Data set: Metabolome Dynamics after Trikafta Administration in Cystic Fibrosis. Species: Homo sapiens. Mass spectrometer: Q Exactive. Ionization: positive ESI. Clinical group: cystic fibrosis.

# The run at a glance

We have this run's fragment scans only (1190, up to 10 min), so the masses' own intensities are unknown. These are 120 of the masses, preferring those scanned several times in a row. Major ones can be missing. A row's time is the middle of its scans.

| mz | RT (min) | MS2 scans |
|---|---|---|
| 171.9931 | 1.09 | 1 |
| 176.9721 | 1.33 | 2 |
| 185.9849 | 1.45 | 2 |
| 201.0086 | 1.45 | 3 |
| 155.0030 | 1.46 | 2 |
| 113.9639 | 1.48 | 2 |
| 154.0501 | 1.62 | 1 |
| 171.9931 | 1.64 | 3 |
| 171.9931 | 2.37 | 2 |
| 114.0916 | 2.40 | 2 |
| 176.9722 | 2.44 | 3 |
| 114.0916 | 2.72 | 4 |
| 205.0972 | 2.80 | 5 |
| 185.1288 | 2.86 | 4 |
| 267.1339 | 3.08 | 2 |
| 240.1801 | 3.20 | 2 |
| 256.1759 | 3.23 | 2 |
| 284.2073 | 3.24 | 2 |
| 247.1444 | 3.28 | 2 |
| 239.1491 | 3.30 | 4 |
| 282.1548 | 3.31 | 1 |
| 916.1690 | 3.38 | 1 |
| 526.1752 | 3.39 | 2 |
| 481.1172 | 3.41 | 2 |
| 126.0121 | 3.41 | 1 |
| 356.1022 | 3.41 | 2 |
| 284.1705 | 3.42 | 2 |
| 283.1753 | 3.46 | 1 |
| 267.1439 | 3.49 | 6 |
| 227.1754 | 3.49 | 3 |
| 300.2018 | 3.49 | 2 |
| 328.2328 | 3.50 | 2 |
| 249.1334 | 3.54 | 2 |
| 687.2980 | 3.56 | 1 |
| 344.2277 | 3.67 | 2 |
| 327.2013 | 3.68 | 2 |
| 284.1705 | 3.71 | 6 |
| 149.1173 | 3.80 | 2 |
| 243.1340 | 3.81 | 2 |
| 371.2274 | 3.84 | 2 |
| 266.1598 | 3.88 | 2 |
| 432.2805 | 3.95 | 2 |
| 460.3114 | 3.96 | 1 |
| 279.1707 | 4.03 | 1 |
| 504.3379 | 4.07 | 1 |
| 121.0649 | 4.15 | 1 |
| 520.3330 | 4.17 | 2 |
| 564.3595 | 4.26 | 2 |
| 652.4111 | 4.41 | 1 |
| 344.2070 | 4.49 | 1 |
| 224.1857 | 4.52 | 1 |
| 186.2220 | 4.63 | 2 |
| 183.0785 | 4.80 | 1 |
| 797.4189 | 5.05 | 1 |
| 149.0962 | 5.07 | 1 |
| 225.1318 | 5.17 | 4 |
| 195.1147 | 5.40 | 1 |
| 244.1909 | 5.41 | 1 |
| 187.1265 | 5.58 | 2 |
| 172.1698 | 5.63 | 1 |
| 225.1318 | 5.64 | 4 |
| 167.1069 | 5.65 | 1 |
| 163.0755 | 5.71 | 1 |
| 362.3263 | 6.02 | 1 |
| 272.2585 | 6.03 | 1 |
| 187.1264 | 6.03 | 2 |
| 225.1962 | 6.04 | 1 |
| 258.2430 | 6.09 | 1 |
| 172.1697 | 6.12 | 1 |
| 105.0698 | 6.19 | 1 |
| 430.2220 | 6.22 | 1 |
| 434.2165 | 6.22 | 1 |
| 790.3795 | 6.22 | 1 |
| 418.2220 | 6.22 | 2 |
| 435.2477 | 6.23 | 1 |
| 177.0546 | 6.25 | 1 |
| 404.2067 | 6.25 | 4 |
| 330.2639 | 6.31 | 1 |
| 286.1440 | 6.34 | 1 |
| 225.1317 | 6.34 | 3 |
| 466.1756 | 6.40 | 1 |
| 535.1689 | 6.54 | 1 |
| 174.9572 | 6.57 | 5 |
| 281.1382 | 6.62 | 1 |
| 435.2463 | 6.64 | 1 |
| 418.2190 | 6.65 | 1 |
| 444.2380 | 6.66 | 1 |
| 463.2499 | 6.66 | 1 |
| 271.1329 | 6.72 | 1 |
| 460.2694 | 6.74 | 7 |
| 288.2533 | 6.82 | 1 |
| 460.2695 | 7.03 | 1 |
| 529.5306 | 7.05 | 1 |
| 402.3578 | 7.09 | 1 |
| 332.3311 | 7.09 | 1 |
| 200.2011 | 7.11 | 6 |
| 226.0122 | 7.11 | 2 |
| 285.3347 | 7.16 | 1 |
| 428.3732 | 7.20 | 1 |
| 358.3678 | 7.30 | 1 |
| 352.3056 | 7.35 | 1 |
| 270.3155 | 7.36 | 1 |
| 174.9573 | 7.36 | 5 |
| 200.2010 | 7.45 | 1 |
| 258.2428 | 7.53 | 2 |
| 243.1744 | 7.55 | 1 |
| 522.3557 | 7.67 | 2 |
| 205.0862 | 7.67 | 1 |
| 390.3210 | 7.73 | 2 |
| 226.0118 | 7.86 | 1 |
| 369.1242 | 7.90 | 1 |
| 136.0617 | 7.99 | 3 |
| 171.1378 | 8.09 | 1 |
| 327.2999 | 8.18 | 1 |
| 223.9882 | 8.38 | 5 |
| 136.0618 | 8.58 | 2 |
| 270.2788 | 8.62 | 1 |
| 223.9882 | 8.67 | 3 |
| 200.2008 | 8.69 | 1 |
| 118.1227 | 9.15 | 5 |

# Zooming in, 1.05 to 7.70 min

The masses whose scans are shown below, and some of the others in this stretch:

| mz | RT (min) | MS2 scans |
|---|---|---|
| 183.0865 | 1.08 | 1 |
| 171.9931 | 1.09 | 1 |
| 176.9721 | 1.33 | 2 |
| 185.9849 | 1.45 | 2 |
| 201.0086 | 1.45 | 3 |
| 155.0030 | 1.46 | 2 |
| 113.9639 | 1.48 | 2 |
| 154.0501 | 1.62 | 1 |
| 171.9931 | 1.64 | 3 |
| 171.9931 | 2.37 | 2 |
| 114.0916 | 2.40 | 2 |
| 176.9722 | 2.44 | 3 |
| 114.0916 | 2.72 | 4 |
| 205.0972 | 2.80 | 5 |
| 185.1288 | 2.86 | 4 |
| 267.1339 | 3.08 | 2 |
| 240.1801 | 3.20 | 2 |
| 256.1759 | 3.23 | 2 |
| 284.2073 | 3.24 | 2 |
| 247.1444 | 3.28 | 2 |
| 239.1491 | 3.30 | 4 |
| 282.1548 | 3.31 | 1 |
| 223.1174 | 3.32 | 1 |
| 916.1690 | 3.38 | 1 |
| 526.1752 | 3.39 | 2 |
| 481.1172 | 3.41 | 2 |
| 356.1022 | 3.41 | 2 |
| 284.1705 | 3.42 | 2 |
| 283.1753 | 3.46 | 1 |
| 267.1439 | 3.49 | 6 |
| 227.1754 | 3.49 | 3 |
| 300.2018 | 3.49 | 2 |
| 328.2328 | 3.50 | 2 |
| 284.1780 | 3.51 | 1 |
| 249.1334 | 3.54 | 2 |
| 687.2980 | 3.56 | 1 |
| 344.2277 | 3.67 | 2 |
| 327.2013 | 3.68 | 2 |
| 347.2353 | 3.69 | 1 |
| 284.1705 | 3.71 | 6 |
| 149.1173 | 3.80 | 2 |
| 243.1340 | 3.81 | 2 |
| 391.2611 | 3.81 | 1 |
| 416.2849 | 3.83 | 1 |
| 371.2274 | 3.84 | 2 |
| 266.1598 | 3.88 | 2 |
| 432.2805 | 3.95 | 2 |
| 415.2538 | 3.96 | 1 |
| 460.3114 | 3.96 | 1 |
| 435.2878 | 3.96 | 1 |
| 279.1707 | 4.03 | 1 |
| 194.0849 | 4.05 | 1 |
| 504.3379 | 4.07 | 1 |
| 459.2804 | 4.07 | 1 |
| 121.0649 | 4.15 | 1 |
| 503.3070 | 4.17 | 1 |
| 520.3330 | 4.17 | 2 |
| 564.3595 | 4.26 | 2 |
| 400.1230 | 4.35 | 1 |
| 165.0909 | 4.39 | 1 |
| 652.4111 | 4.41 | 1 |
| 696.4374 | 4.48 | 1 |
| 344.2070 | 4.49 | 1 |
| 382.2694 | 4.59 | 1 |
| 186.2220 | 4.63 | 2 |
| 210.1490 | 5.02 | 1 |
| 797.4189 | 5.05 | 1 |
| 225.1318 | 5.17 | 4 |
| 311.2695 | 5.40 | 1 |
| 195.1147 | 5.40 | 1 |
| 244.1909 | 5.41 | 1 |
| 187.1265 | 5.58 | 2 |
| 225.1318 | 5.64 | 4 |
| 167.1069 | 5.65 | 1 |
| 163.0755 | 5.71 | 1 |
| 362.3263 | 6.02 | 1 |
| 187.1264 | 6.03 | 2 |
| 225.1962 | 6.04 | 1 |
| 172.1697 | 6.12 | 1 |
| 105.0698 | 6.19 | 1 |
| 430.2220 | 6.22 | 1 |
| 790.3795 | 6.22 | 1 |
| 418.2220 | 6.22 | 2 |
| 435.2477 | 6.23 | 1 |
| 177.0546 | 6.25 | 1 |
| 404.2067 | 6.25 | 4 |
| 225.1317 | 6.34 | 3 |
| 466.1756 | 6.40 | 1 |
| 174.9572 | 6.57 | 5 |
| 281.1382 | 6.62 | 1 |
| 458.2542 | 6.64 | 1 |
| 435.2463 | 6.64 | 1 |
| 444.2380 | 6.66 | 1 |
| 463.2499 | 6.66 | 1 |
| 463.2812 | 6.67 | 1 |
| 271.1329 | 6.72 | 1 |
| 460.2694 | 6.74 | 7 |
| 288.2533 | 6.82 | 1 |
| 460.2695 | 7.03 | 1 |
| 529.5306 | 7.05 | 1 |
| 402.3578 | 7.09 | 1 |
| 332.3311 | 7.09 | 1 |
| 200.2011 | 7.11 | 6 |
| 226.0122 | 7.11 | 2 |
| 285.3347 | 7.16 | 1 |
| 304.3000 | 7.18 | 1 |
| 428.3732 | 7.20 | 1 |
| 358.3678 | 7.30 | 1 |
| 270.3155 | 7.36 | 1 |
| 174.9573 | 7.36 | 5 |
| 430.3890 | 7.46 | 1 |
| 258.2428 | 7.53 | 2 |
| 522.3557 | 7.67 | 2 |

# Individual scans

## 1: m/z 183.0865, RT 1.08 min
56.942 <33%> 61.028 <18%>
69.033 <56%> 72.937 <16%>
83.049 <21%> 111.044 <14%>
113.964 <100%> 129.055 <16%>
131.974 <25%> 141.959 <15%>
Ion formula C6H15O6+; adduct and structure open. Much of the strong signal is not assigned to this ion.

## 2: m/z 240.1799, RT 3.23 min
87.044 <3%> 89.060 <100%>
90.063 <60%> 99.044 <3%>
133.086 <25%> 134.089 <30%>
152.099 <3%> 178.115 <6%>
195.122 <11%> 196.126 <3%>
Best ion formula, uncertain: C10H26NO5+. A better scan would help confirm this.

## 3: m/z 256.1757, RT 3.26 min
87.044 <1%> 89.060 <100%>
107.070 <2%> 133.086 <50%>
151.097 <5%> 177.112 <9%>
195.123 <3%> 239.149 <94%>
[M+NH4]+ of C10H22O6: pentaethylene glycol, OCCOCCOCCOCCOCCO. Confidence 0.91.
Ranked candidates for C10H22O6 [M+NH4]+:
pentaethylene glycol, OCCOCCOCCOCCOCCO (91%)
something else (9%)
Assigned peaks:
239.149 C10H23O6+
177.112 C8H17O4+ (piece *CCOCCOCCOCCO)
151.097 C6H15O4+ (piece *OCCOCCOCCO)
133.086 C6H13O3+ (piece *CCOCCOCCO)
89.060 C4H9O2+ (piece *CCOCCO)

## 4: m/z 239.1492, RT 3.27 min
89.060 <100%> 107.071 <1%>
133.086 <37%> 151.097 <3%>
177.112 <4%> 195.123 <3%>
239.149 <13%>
Comes out with scan 3, and the two masses fit one molecule, C10H22O6, as [M+NH4]+ there and [M+H]+ here. The ion is then C10H23O6+.
Assigned peaks:
239.149 C10H23O6+ (precursor)
177.112 C8H17O4+
133.086 C6H13O3+
89.060 C4H9O2+

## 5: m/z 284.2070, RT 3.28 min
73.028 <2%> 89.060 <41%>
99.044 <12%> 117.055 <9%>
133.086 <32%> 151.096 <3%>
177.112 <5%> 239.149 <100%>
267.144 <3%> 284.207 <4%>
Tentatively 3,6,9,12,15-Pentaoxaheptadecan-1-ol, CCOCCOCCOCCOCCOCCO (C12H26O6, [M+NH4]+). Confidence 0.53. Likely class: Organooxygen compounds.
Ranked candidates for C12H26O6 [M+NH4]+:
3,6,9,12,15-Pentaoxaheptadecan-1-ol, CCOCCOCCOCCOCCOCCO (53%)
something else (47%)
Assigned peaks:
284.207 C12H30NO6+ (precursor)
239.149 C10H23O6+
133.086 C6H13O3+
117.055 C5H9O3+
99.044 C5H7O2+
89.060 C4H9O2+

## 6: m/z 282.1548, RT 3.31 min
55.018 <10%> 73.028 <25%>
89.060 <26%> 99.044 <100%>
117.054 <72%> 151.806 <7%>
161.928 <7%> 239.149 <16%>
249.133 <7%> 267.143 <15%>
Ion formula C11H24NO7+; adduct and structure open. Confidence 0.99.
Assigned peaks:
239.149 C10H23O6+
117.054 C5H9O3+
99.044 C5H7O2+
89.060 C4H9O2+
73.028 C3H5O2+
55.018 C3H3O+

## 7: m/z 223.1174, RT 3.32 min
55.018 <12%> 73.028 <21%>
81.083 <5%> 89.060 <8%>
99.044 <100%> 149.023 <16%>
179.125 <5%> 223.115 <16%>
Ion C9H19O6+, likely [M+H]+ of C9H18O6; structure open. Confidence 0.99.
Ranked candidates for C9H18O6 [M+H]+:
O=C(CCOCCOCCO)OCCO (in silico) (7%)
O=C(CCO)OCCOCCOCCO (in silico) (7%)
2-[1,1-bis(2-hydroxyethoxy)prop-1-en-2-yloxy]ethanol, CC(OCCO)=C(OCCO)OCCO (5%)
something else (81%)
Assigned peaks:
99.044 C5H7O2+
89.060 C4H9O2+
73.028 C3H5O2+
55.018 C3H3O+

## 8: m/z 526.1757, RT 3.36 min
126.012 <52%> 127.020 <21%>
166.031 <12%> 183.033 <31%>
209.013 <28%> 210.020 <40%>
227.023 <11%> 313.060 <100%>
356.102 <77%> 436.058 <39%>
No confident formula. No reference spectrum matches.

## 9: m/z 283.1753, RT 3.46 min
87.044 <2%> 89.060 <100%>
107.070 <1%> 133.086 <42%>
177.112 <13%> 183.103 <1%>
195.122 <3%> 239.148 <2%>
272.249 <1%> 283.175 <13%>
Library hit: Hexaethylene glycol; C12H26O7; [M+H]+; O(CCOCCO)CCOCCOCCOCCO.
Assigned peaks:
283.175 C12H27O7+ (precursor)
239.148 C10H23O6+
195.122 C8H19O5+ (piece *OCCOCCOCCOCCO)
177.112 C8H17O4+ (piece *CCOCCOCCOCCO)
133.086 C6H13O3+ (piece *CCOCCOCCO)
89.060 C4H9O2+ (piece *CCOCCO)
87.044 C4H7O2+

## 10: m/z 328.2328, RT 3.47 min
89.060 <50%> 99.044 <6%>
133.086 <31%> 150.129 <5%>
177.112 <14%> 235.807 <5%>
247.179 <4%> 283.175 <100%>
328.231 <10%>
Tentatively CCOCCOCCOCCOCCOCCOCCO (C14H30O7, [M+NH4]+). Confidence 0.62. Likely class: Organooxygen compounds.
Ranked candidates for C14H30O7 [M+NH4]+:
CCOCCOCCOCCOCCOCCOCCO (62%)
something else (38%)
Assigned peaks:
328.231 C14H34NO7+ (precursor)
283.175 C12H27O7+
177.112 C8H17O4+
150.129 C10H16N+
133.086 C6H13O3+
99.044 C5H7O2+
89.060 C4H9O2+

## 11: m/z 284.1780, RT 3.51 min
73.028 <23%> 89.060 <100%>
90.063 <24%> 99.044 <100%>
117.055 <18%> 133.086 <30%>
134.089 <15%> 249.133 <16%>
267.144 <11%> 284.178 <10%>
Tentatively Hexaethylene glycol, OCCOCCOCCOCCOCCOCCO (C12H26O7, [M+H]+). What was isolated is the M+1 isotope of that ion. Confidence 0.62.

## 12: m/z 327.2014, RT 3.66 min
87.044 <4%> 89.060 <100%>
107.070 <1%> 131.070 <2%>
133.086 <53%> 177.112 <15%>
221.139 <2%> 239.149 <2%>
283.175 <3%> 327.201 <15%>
Ion formula C14H31O8+; adduct and structure open. Confidence 1.00. Likely class: Organooxygen compounds.
Assigned peaks:
327.201 C14H31O8+ (precursor)
177.112 C8H17O4+
133.086 C6H13O3+
89.060 C4H9O2+
87.044 C4H7O2+

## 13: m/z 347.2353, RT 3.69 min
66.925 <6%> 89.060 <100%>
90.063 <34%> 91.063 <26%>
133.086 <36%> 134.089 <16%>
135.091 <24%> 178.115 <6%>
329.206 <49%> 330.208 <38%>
Precursor loses NH3 to 330.208. Low-mass fragments fit 133.086 C6H13O3+, 89.060 C4H9O2+. Possible markers: 133.086 (polyethylene glycol unit), 89.060 (polyethylene glycol unit). No confident formula. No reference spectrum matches.

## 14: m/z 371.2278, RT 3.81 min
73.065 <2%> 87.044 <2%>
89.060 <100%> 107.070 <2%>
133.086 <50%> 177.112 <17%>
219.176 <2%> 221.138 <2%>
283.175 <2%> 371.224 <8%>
Ion formula C16H35O9+; adduct and structure open. Confidence 0.99. Likely class: Organooxygen compounds.
Assigned peaks:
371.224 C16H35O9+ (precursor)
177.112 C8H17O4+
133.086 C6H13O3+
89.060 C4H9O2+

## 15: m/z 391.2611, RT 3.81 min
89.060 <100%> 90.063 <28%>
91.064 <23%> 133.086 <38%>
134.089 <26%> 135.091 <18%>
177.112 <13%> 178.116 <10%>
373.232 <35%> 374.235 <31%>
Precursor loses NH3 to 374.235. Low-mass fragments fit 133.086 C6H13O3+, 89.060 C4H9O2+. Possible markers: 133.086 (polyethylene glycol unit), 89.060 (polyethylene glycol unit). No confident formula. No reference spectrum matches.

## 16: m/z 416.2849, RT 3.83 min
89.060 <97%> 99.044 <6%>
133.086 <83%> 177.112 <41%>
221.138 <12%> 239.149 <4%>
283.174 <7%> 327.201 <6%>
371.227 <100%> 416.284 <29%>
Ion C18H42NO9+, likely [M+NH4]+ of C18H38O9; structure open. Confidence 0.84. Likely class: Organooxygen compounds.
Ranked candidates for C18H38O9 [M+NH4]+:
3,6,9,12,15,18,21,24-octaoxahexacosan-1-ol, CCOCCOCCOCCOCCOCCOCCOCCOCCO (41%)
something else (59%)
Assigned peaks:
416.284 C18H42NO9+ (precursor)
371.227 C16H35O9+
327.201 C14H31O8+
221.138 C10H21O5+
177.112 C8H17O4+
133.086 C6H13O3+
99.044 C5H7O2+
89.060 C4H9O2+

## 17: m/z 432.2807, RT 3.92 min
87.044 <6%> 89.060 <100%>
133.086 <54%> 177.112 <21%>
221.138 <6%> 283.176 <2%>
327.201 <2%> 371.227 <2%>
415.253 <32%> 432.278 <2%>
Likely Nonaethylene glycol, OCCOCCOCCOCCOCCOCCOCCOCCOCCO (C18H38O10, [M+NH4]+). Confidence 0.88. Likely class: Organooxygen compounds.
Ranked candidates for C18H38O10 [M+NH4]+:
Nonaethylene glycol, OCCOCCOCCOCCOCCOCCOCCOCCOCCO (88%)
something else (12%)
Assigned peaks:
432.278 C18H42NO10+ (precursor)
415.253 C18H39O10+
221.138 C10H21O5+ (piece *CCOCCOCCOCCOCCO)
177.112 C8H17O4+ (piece *CCOCCOCCOCCO)
133.086 C6H13O3+ (piece *CCOCCOCCO)
89.060 C4H9O2+ (piece *CCOCCO)
87.044 C4H7O2+

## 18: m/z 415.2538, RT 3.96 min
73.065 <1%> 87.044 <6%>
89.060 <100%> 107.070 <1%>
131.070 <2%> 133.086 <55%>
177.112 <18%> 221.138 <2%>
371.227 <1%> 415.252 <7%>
Comes out with scan 17, and together they fit one molecule, C18H38O10, as [M+NH4]+ there and [M+H]+ here. Formula C18H38O10, ion [M+H]+. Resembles Nonaethylene glycol (OCCOCCOCCOCCOCCOCCOCCOCCOCCO) but not peak for peak; possibly an isomer.
Assigned peaks:
415.252 C18H39O10+ (precursor)
371.227 C16H35O9+
221.138 C10H21O5+
177.112 C8H17O4+
133.086 C6H13O3+
131.070 C6H11O3+
107.070 C4H11O3+
89.060 C4H9O2+
87.044 C4H7O2+

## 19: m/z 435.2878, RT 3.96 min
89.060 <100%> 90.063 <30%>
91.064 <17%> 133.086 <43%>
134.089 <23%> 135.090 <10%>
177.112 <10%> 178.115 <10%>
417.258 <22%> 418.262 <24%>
Precursor loses NH3 to 418.262. Low-mass fragments fit 133.086 C6H13O3+, 89.060 C4H9O2+. Possible markers: 133.086 (polyethylene glycol unit), 89.060 (polyethylene glycol unit). Tentative formulas, best first: C22H44O6P+ 0.16. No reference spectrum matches.

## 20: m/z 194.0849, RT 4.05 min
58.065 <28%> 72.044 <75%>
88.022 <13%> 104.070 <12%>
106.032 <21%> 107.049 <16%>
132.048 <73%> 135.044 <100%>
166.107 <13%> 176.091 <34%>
Ion C7H16NO3S+, likely [M+H]+ of C7H15NO3S; structure open. Confidence 0.90.
Ranked candidates for C7H15NO3S [M+H]+:
CN(C)C(=S)OCCOCCO (in silico) (10%)
CC(OCCO)SC(=O)N(C)C (in silico) (3%)
something else (87%)
Assigned peaks:
132.048 C5H10NOS+
107.049 C7H7O+
106.032 C3H8NOS+
104.070 C4H10NO2+
88.022 C3H6NS+
72.044 C3H6NO+
58.065 C3H8N+

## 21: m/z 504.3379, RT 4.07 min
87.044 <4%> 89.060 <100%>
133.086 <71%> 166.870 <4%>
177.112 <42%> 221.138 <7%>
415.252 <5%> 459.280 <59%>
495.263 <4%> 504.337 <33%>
Tentatively CCOCCOCCOCCOCCOCCOCCOCCOCCOCCOCCO (C22H46O11, [M+NH4]+). Confidence 0.63. Likely class: Organooxygen compounds.
Ranked candidates for C22H46O11 [M+NH4]+:
CCOCCOCCOCCOCCOCCOCCOCCOCCOCCOCCO (63%)
OCCOCCOCCOCCOCCCCOCCOCCOCCOCCOCCO (3%)
something else (34%)
Assigned peaks:
504.337 C22H50NO11+ (precursor)
459.280 C20H43O11+
415.252 C18H39O10+
221.138 C10H21O5+
177.112 C8H17O4+
133.086 C6H13O3+
89.060 C4H9O2+
87.044 C4H7O2+

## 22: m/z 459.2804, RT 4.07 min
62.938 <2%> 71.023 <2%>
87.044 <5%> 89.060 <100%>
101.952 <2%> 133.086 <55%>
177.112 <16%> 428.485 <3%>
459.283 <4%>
[M+H]+ of C20H42O11: decaethylene glycol, OCCOCCOCCOCCOCCOCCOCCOCCOCCOCCO. Confidence 0.91. Likely class: Organooxygen compounds.
Ranked candidates for C20H42O11 [M+H]+:
decaethylene glycol, OCCOCCOCCOCCOCCOCCOCCOCCOCCOCCO (91%)
something else (9%)
Assigned peaks:
459.283 C20H43O11+ (precursor)
177.112 C8H17O4+ (piece *CCOCCOCCOCCO)
133.086 C6H13O3+ (piece *CCOCCOCCO)
89.060 C4H9O2+ (piece *CCOCCO)
87.044 C4H7O2+

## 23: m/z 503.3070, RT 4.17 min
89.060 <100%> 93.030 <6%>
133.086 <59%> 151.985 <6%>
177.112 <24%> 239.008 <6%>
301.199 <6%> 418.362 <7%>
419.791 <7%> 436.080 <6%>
[M+H]+ of C22H46O12: undecaethylene glycol, OCCOCCOCCOCCOCCOCCOCCOCCOCCOCCOCCO. Confidence 0.92. Likely class: Organooxygen compounds.
Ranked candidates for C22H46O12 [M+H]+:
undecaethylene glycol, OCCOCCOCCOCCOCCOCCOCCOCCOCCOCCOCCO (92%)
something else (8%)
Assigned peaks:
177.112 C8H17O4+ (piece *CCOCCOCCOCCO)
133.086 C6H13O3+ (piece *CCOCCOCCO)
89.060 C4H9O2+ (piece *CCOCCO)

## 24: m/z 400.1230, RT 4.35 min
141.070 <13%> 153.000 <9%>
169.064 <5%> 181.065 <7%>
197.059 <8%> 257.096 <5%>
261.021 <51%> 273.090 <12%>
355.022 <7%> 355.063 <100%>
Best ion formula, uncertain: C21H22NO5S+. Confidence 0.77.
Assigned peaks:
355.063 C19H15O5S+
273.090 C19H13O2+
261.021 C13H9O4S+
257.096 C19H13O+
197.059 C13H9O2+
181.065 C13H9O+
169.064 C12H9O+
153.000 C7H5O2S+
141.070 C11H9+

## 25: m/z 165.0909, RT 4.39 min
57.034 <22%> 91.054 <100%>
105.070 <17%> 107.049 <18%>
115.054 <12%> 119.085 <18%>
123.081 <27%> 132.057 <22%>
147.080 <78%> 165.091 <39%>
Ion C10H13O2+, likely [M+H]+ of C10H12O2; structure open. Confidence 0.98.
Ranked candidates for C10H12O2 [M+H]+:
p-Methoxy coumaryl alcohol, COc1ccc(C=CCO)cc1 (29%)
Eugenol, C=CCc1ccc(O)c(OC)c1 (8%)
something else (63%)
Assigned peaks:
165.091 C10H13O2+ (precursor)
147.080 C10H11O+
132.057 C9H8O+•
123.081 C8H11O+
119.085 C9H11+
115.054 C9H7+
107.049 C7H7O+
105.070 C8H9+
91.054 C7H7+
57.034 C3H5O+

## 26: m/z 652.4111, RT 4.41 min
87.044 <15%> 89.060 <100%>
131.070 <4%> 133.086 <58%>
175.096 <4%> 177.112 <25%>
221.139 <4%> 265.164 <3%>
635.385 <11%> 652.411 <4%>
Tentative: HO-PEG14-OH (C28H58O15, [M+NH4]+), OCCOCCOCCOCCOCCOCCOCCOCCOCCOCCOCCOCCOCCOCCO, or a close isomer.
Assigned peaks:
652.411 C28H62NO15+ (precursor)
221.139 C10H21O5+
177.112 C8H17O4+
175.096 C8H15O4+
133.086 C6H13O3+
131.070 C6H11O3+
89.060 C4H9O2+
87.044 C4H7O2+

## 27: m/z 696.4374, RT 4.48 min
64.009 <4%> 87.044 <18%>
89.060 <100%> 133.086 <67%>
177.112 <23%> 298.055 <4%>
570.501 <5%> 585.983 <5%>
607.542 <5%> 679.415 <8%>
Likely HO-PEG15-OH, OCCOCCOCCOCCOCCOCCOCCOCCOCCOCCOCCOCCOCCOCCOCCO (C30H62O16, [M+NH4]+). Confidence 0.87. Likely class: Organooxygen compounds.
Ranked candidates for C30H62O16 [M+NH4]+:
HO-PEG15-OH, OCCOCCOCCOCCOCCOCCOCCOCCOCCOCCOCCOCCOCCOCCOCCO (87%)
something else (13%)
Assigned peaks:
298.055 C12H12NO8+
177.112 C8H17O4+ (piece *CCOCCOCCOCCO)
133.086 C6H13O3+ (piece *CCOCCOCCO)
89.060 C4H9O2+ (piece *CCOCCO)
87.044 C4H7O2+

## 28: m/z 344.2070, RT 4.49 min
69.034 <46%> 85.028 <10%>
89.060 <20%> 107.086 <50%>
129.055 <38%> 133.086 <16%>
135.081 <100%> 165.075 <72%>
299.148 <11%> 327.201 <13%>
Best ion formula, uncertain: C17H30NO6+. Confidence 0.64.
Assigned peaks:
299.148 C15H23O6+
165.075 C6H13O5+
135.081 C9H11O+
133.086 C6H13O3+
129.055 C6H9O3+
107.086 C8H11+
89.060 C4H9O2+
85.028 C4H5O2+
69.034 C4H5O+

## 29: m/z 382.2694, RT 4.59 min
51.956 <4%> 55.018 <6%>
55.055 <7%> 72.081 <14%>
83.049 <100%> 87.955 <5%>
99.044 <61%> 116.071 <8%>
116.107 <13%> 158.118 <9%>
Low-mass fragments fit 158.118 C8H16NO2+, 116.107 C6H14NO+, 116.071 C5H10NO2+, 99.044 C5H7O2+, 83.049 C5H7O+, 72.081 C4H10N+, 55.055 C4H7+, 55.018 C3H3O+. Tentative formulas, best first: C20H36N3O4+ 0.36. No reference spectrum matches.

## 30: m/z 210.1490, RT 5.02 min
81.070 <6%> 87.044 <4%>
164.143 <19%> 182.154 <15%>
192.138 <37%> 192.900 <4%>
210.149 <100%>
Ion C12H20NO2+, likely [M+H]+ of C12H19NO2; structure open. Confidence 0.83.
Assigned peaks:
210.149 C12H20NO2+ (precursor)
192.138 C12H18NO+
182.154 C11H20NO+
164.143 C11H18N+
87.044 C4H7O2+
81.070 C6H9+

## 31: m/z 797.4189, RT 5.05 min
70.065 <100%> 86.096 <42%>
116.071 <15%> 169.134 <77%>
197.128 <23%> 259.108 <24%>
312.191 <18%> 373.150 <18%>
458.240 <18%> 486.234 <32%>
Ion C39H57N8O10+, likely [M+H]+ of C39H56N8O10; structure open. Confidence 0.95. Likely class: Polypeptides.
Assigned peaks:
312.191 C15H26N3O4+
259.108 C14H15N2O3+
197.128 C10H17N2O2+
169.134 C9H17N2O+
116.071 C5H10NO2+
86.096 C5H12N+
70.065 C4H8N+

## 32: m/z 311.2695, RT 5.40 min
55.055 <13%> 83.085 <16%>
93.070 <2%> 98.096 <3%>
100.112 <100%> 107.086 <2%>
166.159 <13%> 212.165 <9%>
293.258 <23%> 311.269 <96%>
Ion formula C18H35N2O2+; adduct and structure open. Confidence 1.00.
Assigned peaks:
311.269 C18H35N2O2+ (precursor)
293.258 C18H33N2O+
212.165 C12H22NO2+
166.159 C11H20N+
100.112 C6H14N+
83.085 C6H11+
55.055 C4H7+

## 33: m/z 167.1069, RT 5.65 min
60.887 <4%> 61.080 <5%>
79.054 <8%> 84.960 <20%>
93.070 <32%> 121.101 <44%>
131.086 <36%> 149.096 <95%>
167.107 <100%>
Best ion formula, uncertain: C10H15O2+. The call may need more than this one scan. Confidence 0.79.
Assigned peaks:
167.107 C10H15O2+ (precursor)
149.096 C10H13O+
131.086 C10H11+
121.101 C9H13+
93.070 C7H9+
79.054 C6H7+

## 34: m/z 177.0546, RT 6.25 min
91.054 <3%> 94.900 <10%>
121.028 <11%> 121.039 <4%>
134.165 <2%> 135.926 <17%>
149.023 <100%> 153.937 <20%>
Tentatively Monoethyl phthalate, CCOC(=O)c1ccccc1C(=O)O (C10H10O4, [M+H-H2O]+). Confidence 0.63.
Ranked candidates for C10H10O4 [M+H-H2O]+:
Monoethyl phthalate, CCOC(=O)c1ccccc1C(=O)O (63%)
something else (37%)
Assigned peaks:
149.023 C8H5O3+
121.028 C7H5O2+

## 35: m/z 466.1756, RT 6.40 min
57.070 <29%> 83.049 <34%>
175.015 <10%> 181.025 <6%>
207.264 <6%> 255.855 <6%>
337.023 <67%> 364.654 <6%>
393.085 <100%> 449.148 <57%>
C24H30NNaO5P+ fits the precursor's mass; [M+Na]+ of C24H30NO5P. Structure not assigned.
Assigned peaks:
449.148 C24H27NaO5P+
393.085 C20H19NaO5P+
337.023 C16H11NaO5P+
83.049 C5H7O+
57.070 C4H9+

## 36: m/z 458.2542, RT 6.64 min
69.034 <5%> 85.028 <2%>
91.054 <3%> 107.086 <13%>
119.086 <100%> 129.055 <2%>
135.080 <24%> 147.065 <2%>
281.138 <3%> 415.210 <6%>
Best ion formula, uncertain: C26H36NO6+. Another ion of the same compound would help confirm this. Confidence 0.64.
Assigned peaks:
415.210 C24H31O6+
135.080 C9H11O+
119.086 C9H11+
107.086 C8H11+
69.034 C4H5O+

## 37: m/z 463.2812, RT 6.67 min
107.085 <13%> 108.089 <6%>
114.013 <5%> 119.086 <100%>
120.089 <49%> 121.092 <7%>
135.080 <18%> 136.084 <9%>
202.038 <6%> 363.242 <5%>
Best ion formula, uncertain: C25H39N2O6+. Another ion of the same compound would help confirm this. Confidence 0.56.
Assigned peaks:
363.242 C24H31N2O+
135.080 C9H11O+
119.086 C9H11+
107.085 C8H11+

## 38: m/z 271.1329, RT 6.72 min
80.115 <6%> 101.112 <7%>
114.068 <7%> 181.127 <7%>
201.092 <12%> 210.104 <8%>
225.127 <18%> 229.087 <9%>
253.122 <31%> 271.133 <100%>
Ion C17H19O3+, likely [M+H]+ of C17H18O3; structure open. Confidence 0.83.
Ranked candidates for C17H18O3 [M+H]+:
Neocryptotanshinone II, CC1=C(O)C(=O)c2c(ccc3c2CCCC3(C)C)C1=O (9%)
CC1=C(O)C(=O)c2ccc3c(c2C1=O)CCCC3(C)C (6%)
something else (85%)
Assigned peaks:
271.133 C17H19O3+ (precursor)
253.122 C17H17O2+
229.087 C14H13O3+
225.127 C16H17O+
210.104 C15H14O+•

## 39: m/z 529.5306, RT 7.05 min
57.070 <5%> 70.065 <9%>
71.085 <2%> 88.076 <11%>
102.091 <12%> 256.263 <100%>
Level 4: C32H68N2O3 | [M+H]+.
Assigned peaks:
256.263 C16H34NO+
102.091 C5H12NO+
88.076 C4H10NO+
70.065 C4H8N+
57.070 C4H9+

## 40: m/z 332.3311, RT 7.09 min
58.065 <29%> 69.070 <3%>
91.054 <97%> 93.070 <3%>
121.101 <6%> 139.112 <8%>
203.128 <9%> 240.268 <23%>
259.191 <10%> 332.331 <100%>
Ion formula C23H42N+; adduct and structure open. Confidence 1.00.
Assigned peaks:
332.331 C23H42N+ (precursor)
240.268 C16H34N+
121.101 C9H13+
91.054 C7H7+
58.065 C3H8N+

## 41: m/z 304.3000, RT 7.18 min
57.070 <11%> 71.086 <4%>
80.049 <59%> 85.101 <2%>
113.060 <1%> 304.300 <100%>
Ion formula C21H38N+; adduct and structure open. Confidence 1.00.
Assigned peaks:
304.300 C21H38N+ (precursor)
80.049 C5H6N+
71.086 C5H11+
57.070 C4H9+

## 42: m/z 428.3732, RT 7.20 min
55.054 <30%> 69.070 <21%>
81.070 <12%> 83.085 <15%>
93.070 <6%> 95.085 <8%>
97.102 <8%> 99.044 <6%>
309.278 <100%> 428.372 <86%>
Ion formula C25H50NO4+; adduct and structure open. Confidence 0.99.
Assigned peaks:
428.372 C25H50NO4+ (precursor)
309.278 C20H37O2+
99.044 C5H7O2+
97.102 C7H13+
95.085 C7H11+
93.070 C7H9+
83.085 C6H11+
81.070 C6H9+
69.070 C5H9+
55.054 C4H7+

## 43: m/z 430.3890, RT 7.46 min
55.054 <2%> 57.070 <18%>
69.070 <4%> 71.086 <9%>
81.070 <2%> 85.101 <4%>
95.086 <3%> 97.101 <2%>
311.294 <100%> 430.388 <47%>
Ion formula C25H52NO4+; adduct and structure open. Confidence 0.93.
Assigned peaks:
430.388 C25H52NO4+ (precursor)
311.294 C20H39O2+
85.101 C6H13+
71.086 C5H11+
57.070 C4H9+

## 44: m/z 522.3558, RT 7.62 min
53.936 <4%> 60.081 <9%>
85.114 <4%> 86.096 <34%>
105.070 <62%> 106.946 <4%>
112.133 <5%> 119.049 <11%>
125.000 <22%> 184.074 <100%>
Ion formula C26H53NO7P+; adduct and structure open. Confidence 1.00.
Assigned peaks:
184.074 C5H15NO4P+
125.000 C2H6O4P+
119.049 C8H7O+
105.070 C8H9+
86.096 C5H12N+
60.081 C3H10N+

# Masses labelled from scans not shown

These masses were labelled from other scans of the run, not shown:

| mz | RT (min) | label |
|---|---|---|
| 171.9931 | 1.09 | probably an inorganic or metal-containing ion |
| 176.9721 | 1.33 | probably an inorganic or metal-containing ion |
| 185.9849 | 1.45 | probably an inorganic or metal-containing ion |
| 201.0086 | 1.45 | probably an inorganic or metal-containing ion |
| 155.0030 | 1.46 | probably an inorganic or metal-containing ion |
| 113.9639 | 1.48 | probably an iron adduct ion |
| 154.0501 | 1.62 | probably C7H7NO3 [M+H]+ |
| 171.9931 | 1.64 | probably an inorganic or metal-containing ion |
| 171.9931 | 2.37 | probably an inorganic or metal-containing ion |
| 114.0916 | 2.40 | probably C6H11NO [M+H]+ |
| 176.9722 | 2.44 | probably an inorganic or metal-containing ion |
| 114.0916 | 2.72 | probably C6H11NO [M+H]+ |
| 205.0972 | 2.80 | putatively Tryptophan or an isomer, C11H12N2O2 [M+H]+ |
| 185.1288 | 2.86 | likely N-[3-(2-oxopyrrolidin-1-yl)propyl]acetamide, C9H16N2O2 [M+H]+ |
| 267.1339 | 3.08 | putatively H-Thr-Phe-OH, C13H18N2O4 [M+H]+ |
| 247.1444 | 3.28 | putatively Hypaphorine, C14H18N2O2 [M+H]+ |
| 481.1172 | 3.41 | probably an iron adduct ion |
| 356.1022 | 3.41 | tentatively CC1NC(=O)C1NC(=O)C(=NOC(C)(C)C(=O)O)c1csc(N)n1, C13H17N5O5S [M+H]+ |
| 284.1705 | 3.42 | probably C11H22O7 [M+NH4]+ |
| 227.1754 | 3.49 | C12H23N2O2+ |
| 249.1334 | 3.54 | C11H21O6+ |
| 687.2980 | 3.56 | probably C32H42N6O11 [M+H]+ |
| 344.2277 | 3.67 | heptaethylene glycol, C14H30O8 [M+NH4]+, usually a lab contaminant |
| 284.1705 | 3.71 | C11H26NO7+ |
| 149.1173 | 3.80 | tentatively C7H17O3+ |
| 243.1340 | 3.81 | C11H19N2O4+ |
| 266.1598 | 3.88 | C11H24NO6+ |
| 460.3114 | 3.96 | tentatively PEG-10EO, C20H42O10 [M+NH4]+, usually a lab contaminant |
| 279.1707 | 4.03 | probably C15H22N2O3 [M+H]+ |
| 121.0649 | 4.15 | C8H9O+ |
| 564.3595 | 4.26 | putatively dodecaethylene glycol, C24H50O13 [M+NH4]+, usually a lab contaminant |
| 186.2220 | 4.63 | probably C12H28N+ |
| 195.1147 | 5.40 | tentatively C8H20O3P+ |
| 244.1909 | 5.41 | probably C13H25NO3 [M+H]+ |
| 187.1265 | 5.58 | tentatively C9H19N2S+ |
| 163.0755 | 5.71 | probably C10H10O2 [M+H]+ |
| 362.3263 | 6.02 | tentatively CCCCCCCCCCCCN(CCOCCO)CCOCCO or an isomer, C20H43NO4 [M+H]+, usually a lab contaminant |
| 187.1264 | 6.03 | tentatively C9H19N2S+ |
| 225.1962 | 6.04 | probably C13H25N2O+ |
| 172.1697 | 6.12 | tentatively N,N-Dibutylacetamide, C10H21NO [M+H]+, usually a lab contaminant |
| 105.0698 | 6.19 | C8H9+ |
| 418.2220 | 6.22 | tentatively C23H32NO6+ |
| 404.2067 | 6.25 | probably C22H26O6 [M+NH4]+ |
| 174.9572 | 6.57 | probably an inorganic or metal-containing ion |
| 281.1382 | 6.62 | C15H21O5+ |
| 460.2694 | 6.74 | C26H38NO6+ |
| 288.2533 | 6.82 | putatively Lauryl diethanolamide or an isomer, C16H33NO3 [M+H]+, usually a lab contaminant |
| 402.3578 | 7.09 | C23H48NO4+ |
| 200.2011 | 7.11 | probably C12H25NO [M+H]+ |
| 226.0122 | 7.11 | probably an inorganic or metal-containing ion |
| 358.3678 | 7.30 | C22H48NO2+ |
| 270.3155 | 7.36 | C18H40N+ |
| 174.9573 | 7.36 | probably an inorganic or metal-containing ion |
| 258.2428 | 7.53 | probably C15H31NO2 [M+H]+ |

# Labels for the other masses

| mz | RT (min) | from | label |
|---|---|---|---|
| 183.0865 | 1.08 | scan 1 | probably C6H15O6+ (the spectrum may be mixed) |
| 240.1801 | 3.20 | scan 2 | tentatively C10H26NO5+ |
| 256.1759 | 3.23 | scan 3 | pentaethylene glycol, C10H22O6 [M+NH4]+, usually a lab contaminant |
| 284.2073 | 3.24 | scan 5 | tentatively 3,6,9,12,15-Pentaoxaheptadecan-1-ol, C12H26O6 [M+NH4]+, usually a lab contaminant |
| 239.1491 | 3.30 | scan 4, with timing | probably [M+H]+ of the molecule that gives 256.1759 (pentaethylene glycol), usually a lab contaminant |
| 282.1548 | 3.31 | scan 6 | C11H24NO7+ |
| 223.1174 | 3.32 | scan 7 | probably C9H18O6 [M+H]+ |
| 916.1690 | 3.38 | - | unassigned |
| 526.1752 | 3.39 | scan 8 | unassigned |
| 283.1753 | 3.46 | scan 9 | putatively Hexaethylene glycol, C12H26O7 [M+H]+, usually a lab contaminant |
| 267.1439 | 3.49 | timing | probably [M+H]+ of the molecule that gives 284.1705 (C11H22O7) |
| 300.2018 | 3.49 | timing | probably [M+NH4]+ of the molecule that gives 283.1753 (putatively Hexaethylene glycol), usually a lab contaminant |
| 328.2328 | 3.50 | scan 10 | tentatively CCOCCOCCOCCOCCOCCOCCO, C14H30O7 [M+NH4]+, usually a lab contaminant |
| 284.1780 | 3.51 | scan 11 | perhaps an isotope peak of C12H27O7+ |
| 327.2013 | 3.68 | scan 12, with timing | probably [M+H]+ of the molecule that gives 344.2277 (heptaethylene glycol), usually a lab contaminant |
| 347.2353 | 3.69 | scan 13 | unassigned |
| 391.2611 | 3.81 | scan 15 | unassigned |
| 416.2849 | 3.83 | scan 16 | probably C18H38O9 [M+NH4]+ |
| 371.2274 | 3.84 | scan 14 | C16H35O9+, in a PEG-type series, so probably a contaminant |
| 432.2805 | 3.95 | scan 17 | likely Nonaethylene glycol, C18H38O10 [M+NH4]+, usually a lab contaminant |
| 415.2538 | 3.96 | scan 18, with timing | probably [M+H]+ of the molecule that gives 432.2805 (likely Nonaethylene glycol), usually a lab contaminant |
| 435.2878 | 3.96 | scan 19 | unassigned |
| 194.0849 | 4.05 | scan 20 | probably C7H15NO3S [M+H]+ |
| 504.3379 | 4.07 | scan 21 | tentatively CCOCCOCCOCCOCCOCCOCCOCCOCCOCCOCCO, C22H46O11 [M+NH4]+, usually a lab contaminant |
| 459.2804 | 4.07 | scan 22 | decaethylene glycol, C20H42O11 [M+H]+, usually a lab contaminant |
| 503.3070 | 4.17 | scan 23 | undecaethylene glycol, C22H46O12 [M+H]+, usually a lab contaminant |
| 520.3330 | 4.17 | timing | probably [M+NH4]+ of the molecule that gives 503.3070 (undecaethylene glycol), usually a lab contaminant |
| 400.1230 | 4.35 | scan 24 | tentatively C21H22NO5S+ |
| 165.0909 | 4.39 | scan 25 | probably C10H12O2 [M+H]+ |
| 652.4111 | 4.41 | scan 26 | tentatively HO-PEG14-OH or an isomer, C28H58O15 [M+NH4]+, usually a lab contaminant |
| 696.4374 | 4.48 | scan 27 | likely HO-PEG15-OH, C30H62O16 [M+NH4]+, usually a lab contaminant |
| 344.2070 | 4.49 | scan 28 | tentatively C17H30NO6+ |
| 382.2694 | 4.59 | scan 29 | unassigned |
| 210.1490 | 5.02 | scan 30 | probably C12H19NO2 [M+H]+ |
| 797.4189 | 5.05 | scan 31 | probably C39H56N8O10 [M+H]+ |
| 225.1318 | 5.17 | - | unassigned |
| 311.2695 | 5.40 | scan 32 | C18H35N2O2+ |
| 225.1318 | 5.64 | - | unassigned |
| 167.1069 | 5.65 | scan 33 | tentatively C10H15O2+ |
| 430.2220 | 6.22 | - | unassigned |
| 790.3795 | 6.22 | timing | probably [2M+NH4]+ of the molecule that gives 404.2067 (C22H26O6) |
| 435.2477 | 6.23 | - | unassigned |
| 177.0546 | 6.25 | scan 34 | tentatively Monoethyl phthalate, C10H10O4 [M+H-H2O]+, usually a lab contaminant |
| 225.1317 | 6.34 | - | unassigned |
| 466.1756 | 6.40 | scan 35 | probably C24H30NO5P [M+Na]+ |
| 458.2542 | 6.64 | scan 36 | tentatively C26H36NO6+ |
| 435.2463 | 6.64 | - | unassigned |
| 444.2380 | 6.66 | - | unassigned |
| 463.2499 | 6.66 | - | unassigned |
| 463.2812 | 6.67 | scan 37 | tentatively C25H39N2O6+ |
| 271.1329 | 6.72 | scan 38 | probably C17H18O3 [M+H]+ |
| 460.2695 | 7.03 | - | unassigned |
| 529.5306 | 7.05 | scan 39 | probably C32H68N2O3 [M+H]+ |
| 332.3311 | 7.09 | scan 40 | C23H42N+ |
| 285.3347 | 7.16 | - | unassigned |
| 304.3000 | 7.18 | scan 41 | C21H38N+ |
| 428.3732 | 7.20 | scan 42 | C25H50NO4+ |
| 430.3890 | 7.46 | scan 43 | C25H52NO4+ |
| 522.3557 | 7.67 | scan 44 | C26H53NO7P+ |

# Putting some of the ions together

- At 3.23 min, 2 masses probably come from one molecule, pentaethylene glycol (C10H22O6), usually a lab contaminant: 256.1759 [M+NH4]+ and 239.1491 [M+H]+.
- At 3.42 min, 2 masses probably come from one molecule, C11H22O7: 284.1705 [M+NH4]+ and 267.1439 [M+H]+.
- At 3.46 min, 2 masses probably come from one molecule, putatively Hexaethylene glycol (C12H26O7), usually a lab contaminant: 283.1753 [M+H]+ and 300.2018 [M+NH4]+.
- At 3.67 min, 2 masses probably come from one molecule, heptaethylene glycol (C14H30O8), usually a lab contaminant: 344.2277 [M+NH4]+ and 327.2013 [M+H]+.
- At 3.95 min, 2 masses probably come from one molecule, likely Nonaethylene glycol (C18H38O10), usually a lab contaminant: 432.2805 [M+NH4]+ and 415.2538 [M+H]+.
- At 4.17 min, 2 masses probably come from one molecule, undecaethylene glycol (C22H46O12), usually a lab contaminant: 503.3070 [M+H]+ and 520.3330 [M+NH4]+.
- At 6.25 min, 2 masses probably come from one molecule, C22H26O6: 404.2067 [M+NH4]+ and 790.3795 [2M+NH4]+.